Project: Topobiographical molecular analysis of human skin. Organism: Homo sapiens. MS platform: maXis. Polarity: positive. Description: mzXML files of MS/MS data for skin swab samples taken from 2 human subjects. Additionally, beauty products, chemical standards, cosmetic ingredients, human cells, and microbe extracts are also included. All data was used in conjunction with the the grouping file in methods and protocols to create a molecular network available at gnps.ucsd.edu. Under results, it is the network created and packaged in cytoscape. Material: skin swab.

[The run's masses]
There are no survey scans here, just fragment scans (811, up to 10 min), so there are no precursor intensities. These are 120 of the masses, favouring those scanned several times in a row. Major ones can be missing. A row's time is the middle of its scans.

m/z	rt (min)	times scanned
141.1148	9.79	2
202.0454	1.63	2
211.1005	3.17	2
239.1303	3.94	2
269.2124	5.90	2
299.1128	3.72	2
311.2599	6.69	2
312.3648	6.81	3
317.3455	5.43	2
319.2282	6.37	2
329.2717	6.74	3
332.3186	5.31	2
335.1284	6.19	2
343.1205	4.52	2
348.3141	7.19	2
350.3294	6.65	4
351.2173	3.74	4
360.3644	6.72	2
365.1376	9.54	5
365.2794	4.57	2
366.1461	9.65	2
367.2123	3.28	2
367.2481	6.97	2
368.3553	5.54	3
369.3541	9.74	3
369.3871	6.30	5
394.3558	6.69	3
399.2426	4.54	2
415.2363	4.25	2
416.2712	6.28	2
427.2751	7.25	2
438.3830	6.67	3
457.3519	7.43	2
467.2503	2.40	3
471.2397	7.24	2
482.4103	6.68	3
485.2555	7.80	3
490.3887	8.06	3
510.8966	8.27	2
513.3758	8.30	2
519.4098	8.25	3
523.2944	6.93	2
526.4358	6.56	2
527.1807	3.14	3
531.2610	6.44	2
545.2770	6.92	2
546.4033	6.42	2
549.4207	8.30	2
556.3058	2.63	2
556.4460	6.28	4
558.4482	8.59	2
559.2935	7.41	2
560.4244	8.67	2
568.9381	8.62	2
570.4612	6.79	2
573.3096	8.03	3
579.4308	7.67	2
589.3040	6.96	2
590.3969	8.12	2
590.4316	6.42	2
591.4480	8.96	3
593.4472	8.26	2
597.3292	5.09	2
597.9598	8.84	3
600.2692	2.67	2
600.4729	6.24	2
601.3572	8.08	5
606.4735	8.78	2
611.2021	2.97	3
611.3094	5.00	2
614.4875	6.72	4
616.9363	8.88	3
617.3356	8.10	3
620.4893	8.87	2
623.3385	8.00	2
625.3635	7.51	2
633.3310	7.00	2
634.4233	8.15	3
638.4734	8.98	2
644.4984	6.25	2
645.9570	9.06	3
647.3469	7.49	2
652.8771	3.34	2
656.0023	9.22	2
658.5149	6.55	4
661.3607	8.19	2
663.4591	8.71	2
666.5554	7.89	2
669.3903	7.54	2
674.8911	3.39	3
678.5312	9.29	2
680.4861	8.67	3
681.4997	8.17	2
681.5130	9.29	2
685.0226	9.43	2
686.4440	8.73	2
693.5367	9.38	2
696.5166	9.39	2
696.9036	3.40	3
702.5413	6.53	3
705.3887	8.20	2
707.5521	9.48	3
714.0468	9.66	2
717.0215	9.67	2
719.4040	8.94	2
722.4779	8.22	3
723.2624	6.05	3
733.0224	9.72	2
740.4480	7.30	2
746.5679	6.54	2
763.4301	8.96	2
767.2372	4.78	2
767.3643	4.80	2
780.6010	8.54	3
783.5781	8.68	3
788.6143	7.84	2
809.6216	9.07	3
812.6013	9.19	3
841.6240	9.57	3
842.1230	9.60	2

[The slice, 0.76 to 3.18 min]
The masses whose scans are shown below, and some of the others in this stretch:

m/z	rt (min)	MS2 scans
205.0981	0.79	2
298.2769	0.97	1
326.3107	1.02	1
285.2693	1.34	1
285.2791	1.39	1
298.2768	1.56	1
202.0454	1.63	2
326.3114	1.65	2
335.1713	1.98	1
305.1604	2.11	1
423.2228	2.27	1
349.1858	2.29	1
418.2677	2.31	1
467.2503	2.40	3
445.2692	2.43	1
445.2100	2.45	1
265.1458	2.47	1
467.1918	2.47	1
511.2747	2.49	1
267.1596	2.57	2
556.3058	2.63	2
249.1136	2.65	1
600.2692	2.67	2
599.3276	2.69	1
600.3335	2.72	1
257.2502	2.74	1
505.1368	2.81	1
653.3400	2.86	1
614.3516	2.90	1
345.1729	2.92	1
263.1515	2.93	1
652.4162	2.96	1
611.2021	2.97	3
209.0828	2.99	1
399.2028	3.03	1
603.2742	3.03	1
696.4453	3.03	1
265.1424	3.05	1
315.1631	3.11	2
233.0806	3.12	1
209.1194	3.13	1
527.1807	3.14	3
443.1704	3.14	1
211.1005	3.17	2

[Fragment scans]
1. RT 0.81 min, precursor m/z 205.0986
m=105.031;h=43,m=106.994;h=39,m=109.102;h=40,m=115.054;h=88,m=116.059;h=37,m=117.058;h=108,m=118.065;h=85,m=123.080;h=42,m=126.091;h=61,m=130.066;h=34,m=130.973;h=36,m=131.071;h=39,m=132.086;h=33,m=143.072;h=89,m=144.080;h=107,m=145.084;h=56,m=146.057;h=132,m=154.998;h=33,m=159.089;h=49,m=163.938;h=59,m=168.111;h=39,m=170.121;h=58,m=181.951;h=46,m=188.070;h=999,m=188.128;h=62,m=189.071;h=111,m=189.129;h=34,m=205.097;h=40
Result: Likely formula C11H12N2O2 ([M+H]+, ion C11H13N2O2+). Estimated probability 0.86.
Ranked candidates for C11H12N2O2 [M+H]+:
Tryptophan, NC(Cc1c[nH]c2ccccc12)C(=O)O (0.10)
2-(1H-indol-3-ylmethylamino)acetic acid, O=C(O)CNCc1c[nH]c2ccccc12 (0.07)
something else (0.83)
Fragment ions:
205.097 precursor
188.070 C11H10NO2+ (NH3 lost)
146.057 C9H8NO+ (C2H5NO lost)
144.080 C10H10N+ (CH3NO2 lost)
123.080 C8H11O+ (C3H2N2O lost)
118.065 C8H8N+ (C3H5NO2 lost)
115.054 C9H7+ (C2H6N2O2 lost)
109.102 C8H13+ (C3N2O2 lost)

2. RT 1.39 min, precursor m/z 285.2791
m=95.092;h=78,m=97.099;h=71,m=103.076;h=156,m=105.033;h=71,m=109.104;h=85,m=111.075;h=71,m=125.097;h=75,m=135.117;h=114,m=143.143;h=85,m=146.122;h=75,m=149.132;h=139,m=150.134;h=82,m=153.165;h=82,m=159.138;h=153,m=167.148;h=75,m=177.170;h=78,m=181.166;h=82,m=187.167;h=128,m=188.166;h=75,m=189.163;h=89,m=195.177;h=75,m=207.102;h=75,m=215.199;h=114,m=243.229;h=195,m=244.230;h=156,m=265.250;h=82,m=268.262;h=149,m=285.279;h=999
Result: Composition C18H37O2+; not identified further. A better scan would help confirm this.

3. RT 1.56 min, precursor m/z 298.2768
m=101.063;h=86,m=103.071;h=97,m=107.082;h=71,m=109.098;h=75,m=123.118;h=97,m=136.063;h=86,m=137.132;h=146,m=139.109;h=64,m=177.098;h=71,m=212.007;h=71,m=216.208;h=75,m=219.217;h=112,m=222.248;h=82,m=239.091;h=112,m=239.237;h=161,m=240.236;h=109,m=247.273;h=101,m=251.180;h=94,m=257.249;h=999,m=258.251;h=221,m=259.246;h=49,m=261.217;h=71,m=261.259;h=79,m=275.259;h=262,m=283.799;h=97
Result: Tentative composition C18H36NO2+. A better scan would help confirm this. Estimated probability 0.80.
Fragment ions:
257.249 C16H33O2+ (C2H3N lost)
239.237 C16H31O+ (C2H5NO lost)
137.132 C10H17+ (C8H19NO2 lost)
123.118 C9H15+ (C9H21NO2 lost)

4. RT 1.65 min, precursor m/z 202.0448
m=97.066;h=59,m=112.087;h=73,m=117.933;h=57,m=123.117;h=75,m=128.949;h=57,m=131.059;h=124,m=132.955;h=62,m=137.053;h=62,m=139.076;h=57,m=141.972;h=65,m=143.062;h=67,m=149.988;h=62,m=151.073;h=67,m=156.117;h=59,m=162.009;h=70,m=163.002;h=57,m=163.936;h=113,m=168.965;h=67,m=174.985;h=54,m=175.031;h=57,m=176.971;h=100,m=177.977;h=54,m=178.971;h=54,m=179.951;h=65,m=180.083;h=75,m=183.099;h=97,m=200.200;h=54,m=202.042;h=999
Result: Tentatively Thiabendazole, c1ccc2[nH]c(-c3cscn3)nc2c1 (C10H7N3S, [M+H]+).

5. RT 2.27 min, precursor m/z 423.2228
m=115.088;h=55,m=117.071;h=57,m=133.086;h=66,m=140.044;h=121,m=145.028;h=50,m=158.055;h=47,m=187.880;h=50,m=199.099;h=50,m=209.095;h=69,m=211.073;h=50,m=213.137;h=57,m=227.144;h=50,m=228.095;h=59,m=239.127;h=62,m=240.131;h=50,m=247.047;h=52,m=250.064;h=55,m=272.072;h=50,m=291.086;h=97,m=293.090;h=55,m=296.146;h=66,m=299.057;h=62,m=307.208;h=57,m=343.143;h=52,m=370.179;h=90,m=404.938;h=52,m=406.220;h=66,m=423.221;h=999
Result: Tentative composition C17H36NaO10+. Another ion of the same compound would help confirm this.

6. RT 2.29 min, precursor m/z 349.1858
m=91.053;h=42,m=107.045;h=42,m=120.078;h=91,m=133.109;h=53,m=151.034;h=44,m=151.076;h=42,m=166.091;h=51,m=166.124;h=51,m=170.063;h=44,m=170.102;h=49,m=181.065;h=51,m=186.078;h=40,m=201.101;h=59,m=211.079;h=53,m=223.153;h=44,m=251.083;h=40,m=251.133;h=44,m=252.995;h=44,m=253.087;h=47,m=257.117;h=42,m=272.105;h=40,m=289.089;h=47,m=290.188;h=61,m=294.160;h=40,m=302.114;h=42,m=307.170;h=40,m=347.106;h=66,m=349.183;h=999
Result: Tentative composition C14H30NaO8+. Another ion of the same compound would help confirm this.

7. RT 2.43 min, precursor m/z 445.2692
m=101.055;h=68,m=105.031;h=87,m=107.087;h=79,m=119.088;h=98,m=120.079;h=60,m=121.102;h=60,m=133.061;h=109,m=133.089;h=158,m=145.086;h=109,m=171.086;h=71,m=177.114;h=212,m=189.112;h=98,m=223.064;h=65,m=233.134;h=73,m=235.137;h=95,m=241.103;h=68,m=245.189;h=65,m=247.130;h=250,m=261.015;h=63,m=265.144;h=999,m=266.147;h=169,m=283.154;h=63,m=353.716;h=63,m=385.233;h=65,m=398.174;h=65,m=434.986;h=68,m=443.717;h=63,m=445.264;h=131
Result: Tentative composition C20H42N2NaO5S+. This spectrum alone may not be enough to confirm it. Estimated probability 0.57.
Ranked candidates for C20H42N2O5S [M+Na]+:
CCCCCCCCCCCC(=O)NCCC[N+](C)(C)CC(O)CS(=O)(=O)[O-] (0.38)
something else (0.62)
Fragment ions:
445.264 precursor
385.233 C19H38NaO4S+ (CH4N2O lost)
283.154 C12H27O5S+ (C8H15N2Na lost)
265.144 C12H25O4S+ (C8H17N2NaO lost)
247.130 C10H19N2O5+
223.064 C8H15O5S+
189.112 C9H17O4+
145.086 C7H13O3+
121.102 C9H13+
119.088 C6H15S+
107.087 C8H11+

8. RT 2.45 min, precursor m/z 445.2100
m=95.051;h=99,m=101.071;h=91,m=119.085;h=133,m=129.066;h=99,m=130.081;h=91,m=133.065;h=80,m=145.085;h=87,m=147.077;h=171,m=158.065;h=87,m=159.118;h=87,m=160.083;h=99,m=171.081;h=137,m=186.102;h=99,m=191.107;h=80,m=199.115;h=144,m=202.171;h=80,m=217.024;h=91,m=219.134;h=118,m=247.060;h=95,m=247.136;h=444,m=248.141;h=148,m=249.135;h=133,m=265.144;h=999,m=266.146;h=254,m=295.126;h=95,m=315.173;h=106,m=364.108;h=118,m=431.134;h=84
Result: [M+H]+ of C21H32O10; a weak lead is dihydrophaseic acid 4-O-glucoside, CC(C=CC1(O)C2(C)COC1(C)CC(OC1OC(CO)C(O)C(O)C1O)C2)=CC(=O)O or something close to it.

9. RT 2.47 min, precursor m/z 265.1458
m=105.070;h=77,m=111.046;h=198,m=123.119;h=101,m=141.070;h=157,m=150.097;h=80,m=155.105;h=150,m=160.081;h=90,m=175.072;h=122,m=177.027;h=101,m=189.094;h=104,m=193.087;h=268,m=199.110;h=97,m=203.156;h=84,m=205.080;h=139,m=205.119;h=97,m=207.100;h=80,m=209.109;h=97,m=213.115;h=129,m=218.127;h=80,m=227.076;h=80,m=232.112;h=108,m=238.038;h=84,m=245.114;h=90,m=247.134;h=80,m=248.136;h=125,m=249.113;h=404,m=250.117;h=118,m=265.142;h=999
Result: Tentative composition C15H21O4+. A better scan would help confirm this.

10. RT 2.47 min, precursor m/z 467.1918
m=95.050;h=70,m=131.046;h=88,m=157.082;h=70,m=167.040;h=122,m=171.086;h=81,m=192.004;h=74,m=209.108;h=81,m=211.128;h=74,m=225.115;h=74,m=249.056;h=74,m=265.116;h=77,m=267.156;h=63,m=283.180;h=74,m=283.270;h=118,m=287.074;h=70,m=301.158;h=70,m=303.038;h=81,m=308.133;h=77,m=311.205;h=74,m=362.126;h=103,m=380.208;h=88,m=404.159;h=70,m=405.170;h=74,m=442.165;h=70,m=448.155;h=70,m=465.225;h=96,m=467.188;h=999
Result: Comes out with scan 8, and the two masses fit one molecule, C21H32O10, as [M+H]+ there and [M+Na]+ here. So this ion is probably C21H32NaO10+.

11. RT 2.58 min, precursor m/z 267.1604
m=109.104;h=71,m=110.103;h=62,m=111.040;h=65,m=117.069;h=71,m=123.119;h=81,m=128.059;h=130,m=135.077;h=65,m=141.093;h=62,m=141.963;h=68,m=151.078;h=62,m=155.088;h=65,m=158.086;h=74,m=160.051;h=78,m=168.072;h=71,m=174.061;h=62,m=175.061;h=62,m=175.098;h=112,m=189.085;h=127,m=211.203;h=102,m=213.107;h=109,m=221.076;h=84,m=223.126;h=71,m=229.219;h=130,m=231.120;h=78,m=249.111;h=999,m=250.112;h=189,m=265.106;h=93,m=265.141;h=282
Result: Tentative composition C15H23O4+. A better scan would help confirm this. Some main peaks are unassigned, so the spectrum may be mixed.

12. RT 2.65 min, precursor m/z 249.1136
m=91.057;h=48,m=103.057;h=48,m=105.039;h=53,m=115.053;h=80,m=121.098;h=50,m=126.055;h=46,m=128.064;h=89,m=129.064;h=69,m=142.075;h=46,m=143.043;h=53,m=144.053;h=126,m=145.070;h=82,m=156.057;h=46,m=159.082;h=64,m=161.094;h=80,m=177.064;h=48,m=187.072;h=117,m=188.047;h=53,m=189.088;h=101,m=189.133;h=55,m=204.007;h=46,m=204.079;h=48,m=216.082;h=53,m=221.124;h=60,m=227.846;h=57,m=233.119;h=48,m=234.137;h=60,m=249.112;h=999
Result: Tentative composition C14H17O4+. A better scan would help confirm this.

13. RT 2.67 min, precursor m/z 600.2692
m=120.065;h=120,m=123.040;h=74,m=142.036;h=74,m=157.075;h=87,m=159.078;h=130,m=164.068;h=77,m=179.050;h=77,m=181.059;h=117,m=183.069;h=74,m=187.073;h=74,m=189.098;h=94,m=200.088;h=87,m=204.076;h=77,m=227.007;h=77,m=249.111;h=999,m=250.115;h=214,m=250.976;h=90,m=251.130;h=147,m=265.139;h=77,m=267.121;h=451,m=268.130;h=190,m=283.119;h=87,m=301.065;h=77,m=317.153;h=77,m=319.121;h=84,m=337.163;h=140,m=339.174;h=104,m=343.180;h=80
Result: Likely Lyoniresinol 9'-glucoside, COc1cc(C2c3c(cc(OC)c(O)c3OC)CC(CO)C2COC2OC(CO)C(O)C(O)C2O)cc(OC)c1O or a close isomer (C28H38O13, [M+NH4]+). Estimated probability 0.90. Class: Lignan glycosides.
Ranked candidates for C28H38O13 [M+NH4]+:
Lyoniresinol 9'-glucoside, COc1cc(C2c3c(cc(OC)c(O)c3OC)CC(CO)C2COC2OC(CO)C(O)C(O)C2O)cc(OC)c1O (0.34)
Lyoniresinol 9-glucoside, COc1cc(C2c3c(cc(OC)c(O)c3OC)CC(COC3OC(CO)C(O)C(O)C3O)C2CO)cc(OC)c1O (0.19)
COc1cc(C2c3c(cc(OC)c(OC)c3O)CC(COC3OC(CO)C(O)C(O)C3O)C2CO)cc(O)c1OC (0.10)
COc1cc(C2c3c(cc(OC)c(OC)c3O)CC(CO)C2COC2OC(CO)C(O)C(O)C2O)cc(OC)c1O (0.07)
something else (0.30)
Fragment ions:
337.163 C18H25O6+
319.121 C10H23O11+
317.153 C22H21O2+
268.130 C17H18NO2+
267.121 C14H19O5+
265.139 C15H21O4+
249.111 C14H17O4+
187.073 C12H11O2+
159.078 C11H11O+

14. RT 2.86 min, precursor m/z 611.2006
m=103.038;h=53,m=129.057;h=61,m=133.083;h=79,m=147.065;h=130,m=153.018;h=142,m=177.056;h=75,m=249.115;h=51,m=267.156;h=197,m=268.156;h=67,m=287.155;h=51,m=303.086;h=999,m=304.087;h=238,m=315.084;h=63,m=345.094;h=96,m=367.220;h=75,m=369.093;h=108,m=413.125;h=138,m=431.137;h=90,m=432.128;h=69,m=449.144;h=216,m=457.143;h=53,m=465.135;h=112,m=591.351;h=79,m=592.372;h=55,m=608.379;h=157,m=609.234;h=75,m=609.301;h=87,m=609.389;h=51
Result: Likely Hesperidin, COc1ccc(C2CC(=O)c3c(O)cc(OC4OC(COC5OC(C)C(O)C(O)C5O)C(O)C(O)C4O)cc3O2)cc1O or a close isomer (C28H34O15, [M+H]+). Estimated probability 0.90. Class: Flavonoids.
Ranked candidates for C28H34O15 [M+H]+:
Hesperidin, COc1ccc(C2CC(=O)c3c(O)cc(OC4OC(COC5OC(C)C(O)C(O)C5O)C(O)C(O)C4O)cc3O2)cc1O (0.10)
COc1ccc(C2CC(=O)c3c(O)cc(OC4OC(C)C(O)C(O)C4OC4OC(CO)C(O)C(O)C4O)cc3O2)cc1O (0.06)
COc1cc(O)cc(C2CC(=O)c3c(O)cc(OC4OC(CO)C(O)C(O)C4OC4OC(C)C(O)C(O)C4O)cc3O2)c1 (0.05)
Neohesperidin, COc1ccc(C2CC(=O)c3c(O)cc(OC4OC(CO)C(O)C(O)C4OC4OC(C)C(O)C(O)C4O)cc3O2)cc1O (0.05)
COc1ccc(C=CC(=O)c2c(O)cc(OC3OC(CO)C(O)C(O)C3OC3OC(C)C(O)C(O)C3O)cc2O)cc1O (0.04)
something else (0.70)
Fragment ions:
465.135 C22H25O11+ (C6H10O4 lost)
457.143 C24H25O9+ (C4H10O6 lost)
449.144 C22H25O10+ (C6H10O5 lost)
431.137 C15H27O14+ (C13H8O lost)
369.093 C20H17O7+
345.094 C18H17O7+
315.084 C17H15O6+
303.086 C16H15O6+
267.156 C15H23O4+
153.018 C7H5O4+
147.065 C6H11O4+
103.038 C4H7O3+

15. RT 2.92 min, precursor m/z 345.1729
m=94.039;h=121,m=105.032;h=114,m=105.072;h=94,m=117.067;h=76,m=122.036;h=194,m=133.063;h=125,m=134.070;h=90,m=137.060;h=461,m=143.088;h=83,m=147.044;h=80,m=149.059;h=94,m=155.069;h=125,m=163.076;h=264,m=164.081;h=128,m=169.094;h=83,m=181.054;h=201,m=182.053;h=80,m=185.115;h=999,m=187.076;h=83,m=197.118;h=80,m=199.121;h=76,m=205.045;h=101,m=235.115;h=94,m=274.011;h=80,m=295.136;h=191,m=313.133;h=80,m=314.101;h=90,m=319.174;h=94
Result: Likely formula C20H24O5 ([M+H]+, ion C20H25O5+). A better scan would help confirm this. Estimated probability 0.71.
Ranked candidates:
Secoisolariciresinol, COc1cc(CC(CO)C(CO)Cc2ccc(O)c(OC)c2)ccc1O as [M+H-H2O]+ (0.19)
3,4-Divanillyltetrahydrofuran, COc1cc(CC2COCC2Cc2ccc(O)c(OC)c2)ccc1O as [M+H]+ (0.07)
something else (0.74)
Fragment ions:
197.118 C11H17O3+ (C9H8O2 lost)
187.076 C12H11O2+ (C8H14O3 lost)
185.115 C10H17O3+ (C10H8O2 lost)
163.076 C10H11O2+ (C10H14O3 lost)
155.069 C8H11O3+ (C12H14O2 lost)
149.059 C9H9O2+ (C11H16O3 lost)
147.044 C9H7O2+ (C11H18O3 lost)
137.060 C8H9O2+
133.063 C9H9O+
105.032 C7H5O+

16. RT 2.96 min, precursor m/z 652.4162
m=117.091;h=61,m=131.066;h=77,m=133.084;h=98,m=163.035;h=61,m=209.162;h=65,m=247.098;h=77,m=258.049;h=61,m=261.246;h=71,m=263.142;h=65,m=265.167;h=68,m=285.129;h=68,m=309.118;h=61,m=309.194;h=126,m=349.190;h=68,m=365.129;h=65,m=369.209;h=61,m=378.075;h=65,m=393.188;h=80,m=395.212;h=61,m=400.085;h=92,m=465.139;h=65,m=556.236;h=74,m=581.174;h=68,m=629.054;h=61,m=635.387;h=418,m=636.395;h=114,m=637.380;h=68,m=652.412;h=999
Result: Tentative composition C28H62NO15+. A better scan would help confirm this. Estimated probability 0.72.
Fragment ions:
652.412 precursor
635.387 C28H59O15+ (NH3 lost)
365.129 C11H25O13+
349.190 C27H25+
309.118 C12H21O9+
263.142 C19H19O+
133.084 C6H13O3+
117.091 C6H13O2+

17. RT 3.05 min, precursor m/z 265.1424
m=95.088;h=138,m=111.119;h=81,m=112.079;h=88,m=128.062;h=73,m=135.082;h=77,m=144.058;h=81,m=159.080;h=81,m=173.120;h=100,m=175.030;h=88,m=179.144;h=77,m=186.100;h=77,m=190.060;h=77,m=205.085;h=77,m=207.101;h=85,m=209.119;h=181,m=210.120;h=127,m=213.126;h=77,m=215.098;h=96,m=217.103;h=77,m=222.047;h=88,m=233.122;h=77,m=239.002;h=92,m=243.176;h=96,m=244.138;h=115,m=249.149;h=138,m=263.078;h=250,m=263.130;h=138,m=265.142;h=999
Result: Tentative composition C15H21O4+. A better scan would help confirm this.

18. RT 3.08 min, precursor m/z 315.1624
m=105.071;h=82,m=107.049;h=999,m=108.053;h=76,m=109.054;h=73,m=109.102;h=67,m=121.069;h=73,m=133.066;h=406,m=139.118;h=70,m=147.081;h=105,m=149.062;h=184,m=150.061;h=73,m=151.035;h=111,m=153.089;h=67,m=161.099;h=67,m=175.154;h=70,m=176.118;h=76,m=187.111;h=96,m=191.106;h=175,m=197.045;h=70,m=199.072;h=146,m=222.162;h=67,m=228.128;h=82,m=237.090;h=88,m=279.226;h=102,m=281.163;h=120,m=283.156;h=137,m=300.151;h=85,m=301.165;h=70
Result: Tentative composition C19H23O4+. Estimated probability 0.60.
Ranked candidates for C19H22O4 [M+H]+:
Platyphyllonol, O=C(CCc1ccc(O)cc1)CC(O)CCc1ccc(O)cc1 (0.21)
something else (0.79)
Fragment ions:
237.090 C16H13O2+
199.072 C13H11O2+ (C6H12O2 lost)
191.106 C12H15O2+ (C7H8O2 lost)
187.111 C13H15O+ (C6H8O3 lost)
153.089 C9H13O2+ (C10H10O2 lost)
147.081 C10H11O+ (C9H12O3 lost)
133.066 C9H9O+ (C10H14O3 lost)
109.102 C8H13+
107.049 C7H7O+
105.071 C8H9+

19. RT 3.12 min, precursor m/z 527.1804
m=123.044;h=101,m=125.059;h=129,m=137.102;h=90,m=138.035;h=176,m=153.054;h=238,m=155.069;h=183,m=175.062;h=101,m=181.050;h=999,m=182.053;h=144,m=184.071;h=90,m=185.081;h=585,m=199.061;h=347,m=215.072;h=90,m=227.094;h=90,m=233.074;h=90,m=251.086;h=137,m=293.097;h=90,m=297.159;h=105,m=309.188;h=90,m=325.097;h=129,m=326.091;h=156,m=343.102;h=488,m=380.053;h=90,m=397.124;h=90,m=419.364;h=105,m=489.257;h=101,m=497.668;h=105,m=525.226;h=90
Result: Tentative composition C24H31O13+. Estimated probability 0.58.
Ranked candidates for C24H30O13 [M+H]+:
COc1cc(C(=O)OCC2OC(Oc3cc(OC)c(OC)c(OC)c3)C(O)C(O)C2O)cc(OC)c1O (0.29)
COc1cc(OC)c(OC2OC(COC(=O)c3cc(OC)c(O)c(OC)c3)C(O)C(O)C2O)c(OC)c1 (in silico) (0.03)
something else (0.68)
Fragment ions:
397.124 C22H21O7+
343.102 C15H19O9+ (C9H12O4 lost)
251.086 C20H11+
199.061 C9H11O5+
185.081 C9H13O4+
181.050 C9H9O4+
155.069 C8H11O3+
153.054 C8H9O3+
125.059 C7H9O2+
123.044 C7H7O2+

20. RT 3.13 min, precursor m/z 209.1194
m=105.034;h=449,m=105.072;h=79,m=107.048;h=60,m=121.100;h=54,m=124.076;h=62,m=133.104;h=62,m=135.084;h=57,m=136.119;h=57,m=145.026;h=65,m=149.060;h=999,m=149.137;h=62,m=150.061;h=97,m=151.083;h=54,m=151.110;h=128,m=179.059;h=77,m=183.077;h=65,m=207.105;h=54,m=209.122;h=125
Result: Tentative composition C12H17O3+. Estimated probability 0.53.
Ranked candidates for C12H16O3 [M+H]+:
2-propoxyethyl benzoate, CCCOCCOC(=O)c1ccccc1 (0.46)
something else (0.54)
Fragment ions:
151.110 C10H15O+ (C2H2O2 lost)
149.060 C9H9O2+ (C3H8O lost)
121.100 C9H13+ (C3H4O3 lost)
107.048 C7H7O+ (C5H10O2 lost)
105.034 C7H5O+ (C5H12O2 lost)

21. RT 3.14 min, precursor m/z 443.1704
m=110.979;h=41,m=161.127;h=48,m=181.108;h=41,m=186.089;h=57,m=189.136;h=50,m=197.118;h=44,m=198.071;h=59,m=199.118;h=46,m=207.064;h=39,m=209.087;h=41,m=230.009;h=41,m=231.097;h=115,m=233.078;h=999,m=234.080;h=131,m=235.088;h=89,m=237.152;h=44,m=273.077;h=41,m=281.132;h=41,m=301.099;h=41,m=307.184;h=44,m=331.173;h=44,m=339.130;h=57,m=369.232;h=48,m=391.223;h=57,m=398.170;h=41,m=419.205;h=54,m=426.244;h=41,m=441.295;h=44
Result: Tentative composition C22H28NaO8+. A better scan would help confirm this. Estimated probability 0.52.
Fragment ions:
301.099 C15H18NaO5+ (C7H10O3 lost)
281.132 C13H22NaO5+ (C9H6O3 lost)
273.077 C15H13O5+ (C7H15NaO3 lost)
231.097 C12H16NaO3+
197.118 C11H17O3+
181.108 C7H17O5+

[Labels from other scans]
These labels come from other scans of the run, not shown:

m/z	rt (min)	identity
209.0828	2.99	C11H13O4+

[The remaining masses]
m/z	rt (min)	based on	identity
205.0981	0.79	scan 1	probably C11H12N2O2 [M+H]+
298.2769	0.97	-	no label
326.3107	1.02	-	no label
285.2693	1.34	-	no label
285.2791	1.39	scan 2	probably C18H37O2+
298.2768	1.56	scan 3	tentatively C18H36NO2+
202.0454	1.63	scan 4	tentatively Thiabendazole, C10H7N3S [M+H]+
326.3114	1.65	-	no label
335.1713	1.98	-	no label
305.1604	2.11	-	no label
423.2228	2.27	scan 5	tentatively C17H36NaO10+
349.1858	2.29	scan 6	tentatively C14H30NaO8+
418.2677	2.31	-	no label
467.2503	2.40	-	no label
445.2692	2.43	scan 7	tentatively C20H42N2NaO5S+
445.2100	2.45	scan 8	tentatively dihydrophaseic acid 4-O-glucoside or an isomer, C21H32O10 [M+H]+
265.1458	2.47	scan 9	tentatively C15H21O4+
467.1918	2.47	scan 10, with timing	probably [M+Na]+ of the molecule that gives 445.2100 (tentatively dihydrophaseic acid 4-O-glucoside or an isomer)
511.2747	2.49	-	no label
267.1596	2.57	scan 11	tentatively C15H23O4+ (the spectrum may be mixed)
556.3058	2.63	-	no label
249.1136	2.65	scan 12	tentatively C14H17O4+
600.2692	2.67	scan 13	likely Lyoniresinol 9'-glucoside or an isomer, C28H38O13 [M+NH4]+
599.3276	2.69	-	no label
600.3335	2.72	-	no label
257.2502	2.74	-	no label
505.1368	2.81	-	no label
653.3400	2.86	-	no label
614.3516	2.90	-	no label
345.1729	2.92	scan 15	probably C20H24O5 [M+H]+
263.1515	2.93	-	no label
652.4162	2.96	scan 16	tentatively C28H62NO15+
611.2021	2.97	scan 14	likely Hesperidin or an isomer, C28H34O15 [M+H]+
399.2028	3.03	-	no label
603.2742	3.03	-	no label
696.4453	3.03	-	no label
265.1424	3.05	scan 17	tentatively C15H21O4+
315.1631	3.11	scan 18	tentatively C19H23O4+
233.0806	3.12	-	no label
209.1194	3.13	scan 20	tentatively C12H17O3+
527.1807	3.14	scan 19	tentatively C24H31O13+
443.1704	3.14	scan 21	tentatively C22H28NaO8+
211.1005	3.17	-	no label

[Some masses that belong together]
- At 2.45 min, 2 masses probably come from one molecule, tentatively dihydrophaseic acid 4-O-glucoside or an isomer (C21H32O10): 445.2100 [M+H]+ and 467.1918 [M+Na]+.